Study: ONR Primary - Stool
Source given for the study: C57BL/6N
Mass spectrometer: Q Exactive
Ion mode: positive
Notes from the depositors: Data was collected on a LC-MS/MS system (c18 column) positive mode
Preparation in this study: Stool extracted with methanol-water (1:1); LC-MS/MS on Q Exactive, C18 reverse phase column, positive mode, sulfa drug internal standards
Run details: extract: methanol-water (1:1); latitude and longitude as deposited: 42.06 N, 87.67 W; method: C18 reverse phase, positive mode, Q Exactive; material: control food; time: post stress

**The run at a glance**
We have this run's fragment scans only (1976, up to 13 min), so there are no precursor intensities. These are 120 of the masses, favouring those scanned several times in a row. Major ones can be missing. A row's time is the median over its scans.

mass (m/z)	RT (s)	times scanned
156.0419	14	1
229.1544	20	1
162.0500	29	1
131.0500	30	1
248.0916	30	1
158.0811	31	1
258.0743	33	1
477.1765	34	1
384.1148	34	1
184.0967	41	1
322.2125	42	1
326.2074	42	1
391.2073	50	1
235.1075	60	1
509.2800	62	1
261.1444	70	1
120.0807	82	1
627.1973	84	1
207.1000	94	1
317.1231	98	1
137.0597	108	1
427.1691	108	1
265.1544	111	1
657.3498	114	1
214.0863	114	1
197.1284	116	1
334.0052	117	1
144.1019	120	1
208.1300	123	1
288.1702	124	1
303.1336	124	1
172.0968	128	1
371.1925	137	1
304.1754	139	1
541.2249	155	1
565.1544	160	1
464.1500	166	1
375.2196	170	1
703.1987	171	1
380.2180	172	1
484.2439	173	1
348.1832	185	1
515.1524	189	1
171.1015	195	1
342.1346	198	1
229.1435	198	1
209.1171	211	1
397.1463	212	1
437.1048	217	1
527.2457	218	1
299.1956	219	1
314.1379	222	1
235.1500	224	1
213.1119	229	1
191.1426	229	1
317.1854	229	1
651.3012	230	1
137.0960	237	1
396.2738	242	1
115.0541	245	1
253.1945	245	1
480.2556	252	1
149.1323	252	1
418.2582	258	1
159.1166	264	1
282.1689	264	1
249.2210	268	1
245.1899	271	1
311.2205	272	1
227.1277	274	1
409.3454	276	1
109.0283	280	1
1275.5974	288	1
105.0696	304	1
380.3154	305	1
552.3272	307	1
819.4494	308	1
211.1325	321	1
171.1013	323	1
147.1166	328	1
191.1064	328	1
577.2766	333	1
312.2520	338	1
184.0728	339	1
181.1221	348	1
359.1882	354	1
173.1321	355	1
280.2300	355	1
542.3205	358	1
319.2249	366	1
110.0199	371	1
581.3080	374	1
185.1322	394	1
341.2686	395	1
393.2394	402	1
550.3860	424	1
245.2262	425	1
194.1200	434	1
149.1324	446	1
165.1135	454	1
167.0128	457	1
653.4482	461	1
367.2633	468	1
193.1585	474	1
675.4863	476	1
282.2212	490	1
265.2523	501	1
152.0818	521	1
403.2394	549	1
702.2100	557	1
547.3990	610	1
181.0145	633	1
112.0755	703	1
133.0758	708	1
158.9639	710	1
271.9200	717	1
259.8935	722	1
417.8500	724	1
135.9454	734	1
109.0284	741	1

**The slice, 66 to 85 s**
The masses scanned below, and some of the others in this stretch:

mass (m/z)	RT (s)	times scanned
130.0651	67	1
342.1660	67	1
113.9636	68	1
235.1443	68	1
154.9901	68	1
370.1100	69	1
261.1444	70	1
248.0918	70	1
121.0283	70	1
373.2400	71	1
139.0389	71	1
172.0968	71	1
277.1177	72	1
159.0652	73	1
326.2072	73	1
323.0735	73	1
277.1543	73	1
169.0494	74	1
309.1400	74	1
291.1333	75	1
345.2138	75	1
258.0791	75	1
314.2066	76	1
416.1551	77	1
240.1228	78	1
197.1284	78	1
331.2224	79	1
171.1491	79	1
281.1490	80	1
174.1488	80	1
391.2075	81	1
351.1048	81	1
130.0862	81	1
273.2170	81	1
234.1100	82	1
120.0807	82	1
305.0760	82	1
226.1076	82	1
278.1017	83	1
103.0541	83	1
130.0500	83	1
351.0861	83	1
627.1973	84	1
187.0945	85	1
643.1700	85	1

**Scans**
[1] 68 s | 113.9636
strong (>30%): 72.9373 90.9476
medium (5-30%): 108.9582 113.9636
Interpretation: Probably not a sample metabolite as such: iron adduct ion, FeC2H4NO+. Confidence 0.97.

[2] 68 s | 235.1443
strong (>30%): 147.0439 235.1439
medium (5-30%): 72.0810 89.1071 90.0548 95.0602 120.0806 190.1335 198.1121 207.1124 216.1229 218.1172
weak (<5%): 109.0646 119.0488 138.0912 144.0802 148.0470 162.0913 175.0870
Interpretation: Losses from the precursor: NH3 to 218.1172. [M+H]+ of C13H18N2O2; a weak lead is Coumaroyl putrescin, NCCCCNC(=O)C=Cc1ccc(O)cc1 or something close to it. Confidence 0.51. Class: Cinnamic acids and derivatives.
Chance of each structure for C13H18N2O2 [M+H]+: Coumaroyl putrescin, NCCCCNC(=O)C=Cc1ccc(O)cc1 14%; something else 86%

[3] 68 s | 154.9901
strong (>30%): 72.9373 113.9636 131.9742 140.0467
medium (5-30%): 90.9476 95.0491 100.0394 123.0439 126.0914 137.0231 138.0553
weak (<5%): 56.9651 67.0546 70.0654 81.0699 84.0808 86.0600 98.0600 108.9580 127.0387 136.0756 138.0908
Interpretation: Likely inorganic or metal-containing ion. A better scan would help confirm this. Confidence 0.78.

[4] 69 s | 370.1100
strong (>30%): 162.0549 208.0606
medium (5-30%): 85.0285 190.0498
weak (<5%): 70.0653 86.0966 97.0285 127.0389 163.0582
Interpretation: Low-mass fragments fit 85.0285 C4H5O2+. Ranked ion formulas (unconfirmed): C20H20NO4S+ 0.56; C14H21NNaO9+ 0.35. If right, neutral C20H19NO4S, [M+H]+.

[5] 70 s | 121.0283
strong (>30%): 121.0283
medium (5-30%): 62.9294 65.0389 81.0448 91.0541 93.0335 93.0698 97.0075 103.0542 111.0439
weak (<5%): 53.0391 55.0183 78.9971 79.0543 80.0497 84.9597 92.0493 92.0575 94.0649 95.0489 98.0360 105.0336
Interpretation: Losses from the precursor: CO to 93.0335. Composition C7H5O2+; not identified further.

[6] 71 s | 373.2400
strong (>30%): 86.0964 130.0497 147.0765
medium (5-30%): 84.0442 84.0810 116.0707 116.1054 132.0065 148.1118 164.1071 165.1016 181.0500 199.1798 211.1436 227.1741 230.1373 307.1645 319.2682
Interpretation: Low-mass fragments fit 147.0765 C5H11N2O3+, 130.0497 C5H8NO3+, 116.0707 C5H10NO2+, 86.0964 C5H12N+, 84.0810 C5H10N+.

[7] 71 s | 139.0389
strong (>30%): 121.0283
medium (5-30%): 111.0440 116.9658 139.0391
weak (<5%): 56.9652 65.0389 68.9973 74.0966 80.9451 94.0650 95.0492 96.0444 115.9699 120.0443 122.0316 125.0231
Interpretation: Losses from the precursor: H2O to 121.0283. C7H7O3+; most likely C7H6O3 as [M+H]+. No structure assigned. Confidence 0.73.
Chance of each structure for C7H6O3 [M+H]+: 3-(furan-2-yl)prop-2-enoic acid, O=C(O)C=Cc1ccco1 13%; 5-(2-oxopropylidene)furan-2-one, CC(=O)C=C1C=CC(=O)O1 5%; something else 82%

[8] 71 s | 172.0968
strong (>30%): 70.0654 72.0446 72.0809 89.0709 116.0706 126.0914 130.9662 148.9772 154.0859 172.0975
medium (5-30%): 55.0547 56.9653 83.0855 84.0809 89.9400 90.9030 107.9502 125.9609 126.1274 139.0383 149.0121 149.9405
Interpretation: Losses from the precursor: H2O to 154.0859, CH2O2 to 126.0914. C8H14NO3+; most likely C8H13NO3 as [M+H]+. No structure assigned. Confidence 0.91.
Chance of each structure for C8H13NO3 [M+H]+: 1-propanoylproline, CCC(=O)N1CCCC1C(=O)O 14%; something else 86%

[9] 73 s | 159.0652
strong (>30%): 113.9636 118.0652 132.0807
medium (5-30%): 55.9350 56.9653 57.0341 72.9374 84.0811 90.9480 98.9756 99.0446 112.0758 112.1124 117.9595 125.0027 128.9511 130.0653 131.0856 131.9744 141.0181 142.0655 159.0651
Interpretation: Tentative composition C7H11O4+. A better scan would help confirm this.

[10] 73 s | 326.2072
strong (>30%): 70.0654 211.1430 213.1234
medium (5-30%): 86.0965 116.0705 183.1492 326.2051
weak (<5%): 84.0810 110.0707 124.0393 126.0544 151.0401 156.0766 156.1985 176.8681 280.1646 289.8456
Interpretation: [M+H]+ of C16H27N3O4; a weak lead is Ile-Pro-Pro, CCC(C)C(N)C(=O)N1CCCC1C(=O)N1CCCC1C(=O)O or something close to it. Confidence 0.56.

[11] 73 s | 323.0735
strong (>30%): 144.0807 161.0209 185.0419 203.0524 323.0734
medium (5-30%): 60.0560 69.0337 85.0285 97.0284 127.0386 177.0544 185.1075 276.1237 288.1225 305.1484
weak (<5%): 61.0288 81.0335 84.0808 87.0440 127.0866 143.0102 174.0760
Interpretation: Losses from the precursor: C6H10O5 to 161.0209. [M+Na]+ of C13H16O8; a weak lead is Benzoic acid + 1O, O-Hex, O=C(O)c1ccccc1OC1OC(CO)C(O)C(O)C1O or something close to it. Confidence 0.59.

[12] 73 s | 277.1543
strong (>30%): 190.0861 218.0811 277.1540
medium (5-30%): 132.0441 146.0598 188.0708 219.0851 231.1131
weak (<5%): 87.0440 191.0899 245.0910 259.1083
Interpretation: Losses from the precursor: C3H9N to 218.0811. Tentative composition C15H21N2O3+. Confidence 0.81.
Chance of each structure for C15H21N2O3 [M]+: C[N+](C)(C)CCOC(=O)CC1C(=O)Nc2ccccc21 (in silico) 13%; something else 87%

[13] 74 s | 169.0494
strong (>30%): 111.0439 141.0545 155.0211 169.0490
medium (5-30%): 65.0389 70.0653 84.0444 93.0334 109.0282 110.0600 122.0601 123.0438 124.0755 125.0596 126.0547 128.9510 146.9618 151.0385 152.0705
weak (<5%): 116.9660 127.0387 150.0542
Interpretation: Losses from the precursor: H2O to 151.0385, CO to 141.0545, CO2 to 125.0596, C2H4O2 to 109.0282. C8H9O4+; most likely C8H8O4 as [M+H]+. No structure assigned.

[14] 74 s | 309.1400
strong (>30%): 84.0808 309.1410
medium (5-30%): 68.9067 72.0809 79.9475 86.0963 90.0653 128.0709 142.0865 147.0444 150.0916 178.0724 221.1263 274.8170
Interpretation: Low-mass fragments fit 150.0916 C9H12NO+, 142.0865 C7H12NO2+, 128.0709 C6H10NO2+, 86.0963 C5H12N+, 84.0808 C5H10N+. Ranked ion formulas (unconfirmed): C10H21N4O7+ 0.36.

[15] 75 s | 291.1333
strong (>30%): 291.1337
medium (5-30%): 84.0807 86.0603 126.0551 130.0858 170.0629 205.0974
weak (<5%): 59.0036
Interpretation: Tentative composition C15H19N2O4+. Confidence 0.71.

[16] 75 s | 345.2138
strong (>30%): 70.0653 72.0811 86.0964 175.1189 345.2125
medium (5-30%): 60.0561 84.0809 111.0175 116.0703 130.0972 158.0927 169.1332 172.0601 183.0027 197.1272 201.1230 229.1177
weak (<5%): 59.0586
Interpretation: Tentative composition C15H29N4O5+. Confidence 0.66.
Chance of each structure for C15H28N4O5 [M+H]+: N=C(N)NCCCC(NC(=O)CCCCCCCC(=O)O)C(=O)O (in silico) 14%; something else 86%

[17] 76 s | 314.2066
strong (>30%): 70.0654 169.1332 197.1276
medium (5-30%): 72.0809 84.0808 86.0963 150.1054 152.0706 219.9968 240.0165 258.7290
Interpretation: [M+H]+ of C15H27N3O4; probably Pro-Val-Val, CC(C)C(NC(=O)C(NC(=O)C1CCCN1)C(C)C)C(=O)O or a near isomer. Confidence 0.73.

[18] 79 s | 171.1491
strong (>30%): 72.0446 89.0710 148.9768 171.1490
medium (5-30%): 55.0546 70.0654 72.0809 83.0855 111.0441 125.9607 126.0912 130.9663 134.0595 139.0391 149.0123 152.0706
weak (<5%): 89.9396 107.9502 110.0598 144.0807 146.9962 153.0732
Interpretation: Tentatively 3-Cyclohexyl-1,1-dimethylurea, CN(C)C(=O)NC1CCCCC1 (C9H18N2O, [M+H]+). Confidence 0.55.
Chance of each structure for C9H18N2O [M+H]+: 3-Cyclohexyl-1,1-dimethylurea, CN(C)C(=O)NC1CCCCC1 55%; something else 45%

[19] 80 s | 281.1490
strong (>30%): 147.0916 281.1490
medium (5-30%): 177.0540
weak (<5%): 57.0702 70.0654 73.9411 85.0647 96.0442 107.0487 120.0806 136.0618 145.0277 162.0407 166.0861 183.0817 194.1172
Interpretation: C14H21N2O4+; most likely C14H20N2O4 as [M+H]+. No structure assigned. A better scan would help confirm this. Confidence 0.79.

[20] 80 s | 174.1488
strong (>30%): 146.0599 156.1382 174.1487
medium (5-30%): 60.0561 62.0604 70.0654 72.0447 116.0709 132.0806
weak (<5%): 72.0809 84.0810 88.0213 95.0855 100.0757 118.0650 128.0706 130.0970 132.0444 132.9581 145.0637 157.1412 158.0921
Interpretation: Losses from the precursor: H2O to 156.1382. C9H20NO2+; most likely C9H19NO2 as [M+H]+. No structure assigned. Confidence 0.80.

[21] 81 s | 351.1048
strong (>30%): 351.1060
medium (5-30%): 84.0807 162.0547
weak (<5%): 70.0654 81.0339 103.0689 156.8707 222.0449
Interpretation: Low-mass fragments fit 84.0807 C5H10N+, 81.0339 C5H5O+, 70.0654 C4H8N+.

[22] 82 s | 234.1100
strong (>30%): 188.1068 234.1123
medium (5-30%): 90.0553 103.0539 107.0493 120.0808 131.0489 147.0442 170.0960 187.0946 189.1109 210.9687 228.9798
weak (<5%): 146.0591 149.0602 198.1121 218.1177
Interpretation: C13H16NO3+; most likely C13H15NO3 as [M+H]+. No structure assigned. Confidence 0.86.

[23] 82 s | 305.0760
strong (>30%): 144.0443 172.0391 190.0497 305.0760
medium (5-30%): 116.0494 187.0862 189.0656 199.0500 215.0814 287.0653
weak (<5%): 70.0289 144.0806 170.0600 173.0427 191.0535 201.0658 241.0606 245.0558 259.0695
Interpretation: [M+H]+ of C14H12N2O6; a weak lead is 2-(2-oxo-1,2-dihydroquinoline-4-carboxamido)succinic acid, O=C(O)CC(NC(=O)c1cc(O)nc2ccccc12)C(=O)O or something close to it. Confidence 0.51. Class: Carboxylic acids and derivatives.
Chance of each structure for C14H12N2O6 [M+H]+: 2-(2-oxo-1,2-dihydroquinoline-4-carboxamido)succinic acid, O=C(O)CC(NC(=O)c1cc(O)nc2ccccc12)C(=O)O 30%; something else 70%

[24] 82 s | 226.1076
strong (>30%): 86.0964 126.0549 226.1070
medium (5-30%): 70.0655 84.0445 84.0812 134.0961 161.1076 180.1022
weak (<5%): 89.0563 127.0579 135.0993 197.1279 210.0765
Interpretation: Losses from the precursor: CH2O2 to 180.1022. C11H16NO4+; most likely C11H15NO4 as [M+H]+. No structure assigned. Confidence 0.77.
Chance of each structure for C11H15NO4 [M+H]+: 5-(3-hydroxy-2-methyl-4-oxo-1-pyridinyl)pentanoic acid, Cc1c(O)c(=O)ccn1CCCCC(=O)O 15%; something else 85%

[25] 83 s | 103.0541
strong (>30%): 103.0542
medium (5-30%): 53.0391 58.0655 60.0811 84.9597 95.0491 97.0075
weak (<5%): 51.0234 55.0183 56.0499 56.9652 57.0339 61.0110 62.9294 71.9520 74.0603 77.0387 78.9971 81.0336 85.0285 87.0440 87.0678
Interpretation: Composition C8H7+; not identified further.

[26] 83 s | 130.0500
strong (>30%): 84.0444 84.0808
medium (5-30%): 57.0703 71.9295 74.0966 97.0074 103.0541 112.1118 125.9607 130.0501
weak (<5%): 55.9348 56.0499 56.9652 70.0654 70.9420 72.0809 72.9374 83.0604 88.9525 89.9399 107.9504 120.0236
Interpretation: Losses from the precursor: CH2O2 to 84.0444. Tentatively Pyroglutamic acid, O=C1CCC(C(=O)O)N1 (C5H7NO3, [M+H]+). Confidence 0.69. Class: Carboxylic acids and derivatives.
Chance of each structure: Pyroglutamic acid, O=C1CCC(C(=O)O)N1 as [M+H]+ 69%; glutamic acid, NC(CCC(=O)O)C(=O)O as [M+H-H2O]+ 9%; something else 22%

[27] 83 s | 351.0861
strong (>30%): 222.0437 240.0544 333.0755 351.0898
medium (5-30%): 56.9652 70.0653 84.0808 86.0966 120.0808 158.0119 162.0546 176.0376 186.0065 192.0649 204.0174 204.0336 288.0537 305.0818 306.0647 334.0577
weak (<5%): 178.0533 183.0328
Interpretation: Losses from the precursor: H2O to 333.0755, C5H7NO3 to 222.0437. Low-mass fragments fit 120.0808 C8H10N+, 86.0966 C5H12N+, 84.0808 C5H10N+, 70.0653 C4H8N+. Ranked ion formulas (unconfirmed): C12H19N2O8S+ 0.22.

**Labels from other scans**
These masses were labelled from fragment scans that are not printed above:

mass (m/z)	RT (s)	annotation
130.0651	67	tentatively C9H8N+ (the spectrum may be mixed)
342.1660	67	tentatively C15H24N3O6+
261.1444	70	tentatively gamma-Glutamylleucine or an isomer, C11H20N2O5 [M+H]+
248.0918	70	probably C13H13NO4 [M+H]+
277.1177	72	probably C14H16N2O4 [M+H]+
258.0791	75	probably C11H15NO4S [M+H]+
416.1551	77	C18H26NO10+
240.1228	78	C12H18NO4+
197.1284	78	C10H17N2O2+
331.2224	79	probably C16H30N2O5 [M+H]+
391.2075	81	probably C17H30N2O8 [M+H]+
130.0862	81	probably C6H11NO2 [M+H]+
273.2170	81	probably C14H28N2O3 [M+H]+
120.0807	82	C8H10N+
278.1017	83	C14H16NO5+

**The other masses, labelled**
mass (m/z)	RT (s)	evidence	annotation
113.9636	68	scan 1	probably an iron adduct ion
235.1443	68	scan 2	tentatively Coumaroyl putrescin or an isomer, C13H18N2O2 [M+H]+
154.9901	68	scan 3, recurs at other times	probably an inorganic or metal-containing ion (perhaps background, or a peak's tail)
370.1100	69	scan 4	unlabelled
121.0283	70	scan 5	probably C7H5O2+
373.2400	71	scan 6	unlabelled
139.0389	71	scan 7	probably C7H6O3 [M+H]+
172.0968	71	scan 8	probably C8H13NO3 [M+H]+
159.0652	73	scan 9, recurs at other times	tentatively C7H11O4+ (perhaps background, or a peak's tail)
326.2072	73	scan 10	tentatively Ile-Pro-Pro or an isomer, C16H27N3O4 [M+H]+
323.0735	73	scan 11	tentatively Benzoic acid + 1O, O-Hex or an isomer, C13H16O8 [M+Na]+
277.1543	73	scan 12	tentatively C15H21N2O3+
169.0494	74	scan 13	probably C8H8O4 [M+H]+
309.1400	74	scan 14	unlabelled
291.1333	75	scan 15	tentatively C15H19N2O4+
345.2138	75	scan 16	tentatively C15H29N4O5+
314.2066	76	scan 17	likely Pro-Val-Val or an isomer, C15H27N3O4 [M+H]+
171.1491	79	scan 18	tentatively 3-Cyclohexyl-1,1-dimethylurea, C9H18N2O [M+H]+
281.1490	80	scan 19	probably C14H20N2O4 [M+H]+
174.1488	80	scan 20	probably C9H19NO2 [M+H]+
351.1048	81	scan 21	unlabelled
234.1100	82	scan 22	probably C13H15NO3 [M+H]+
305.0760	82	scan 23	tentatively 2-(2-oxo-1,2-dihydroquinoline-4-carboxamido)succinic acid or an isomer, C14H12N2O6 [M+H]+
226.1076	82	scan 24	probably C11H15NO4 [M+H]+
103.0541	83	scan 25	probably C8H7+
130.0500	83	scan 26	tentatively Pyroglutamic acid, C5H7NO3 [M+H]+
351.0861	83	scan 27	unlabelled
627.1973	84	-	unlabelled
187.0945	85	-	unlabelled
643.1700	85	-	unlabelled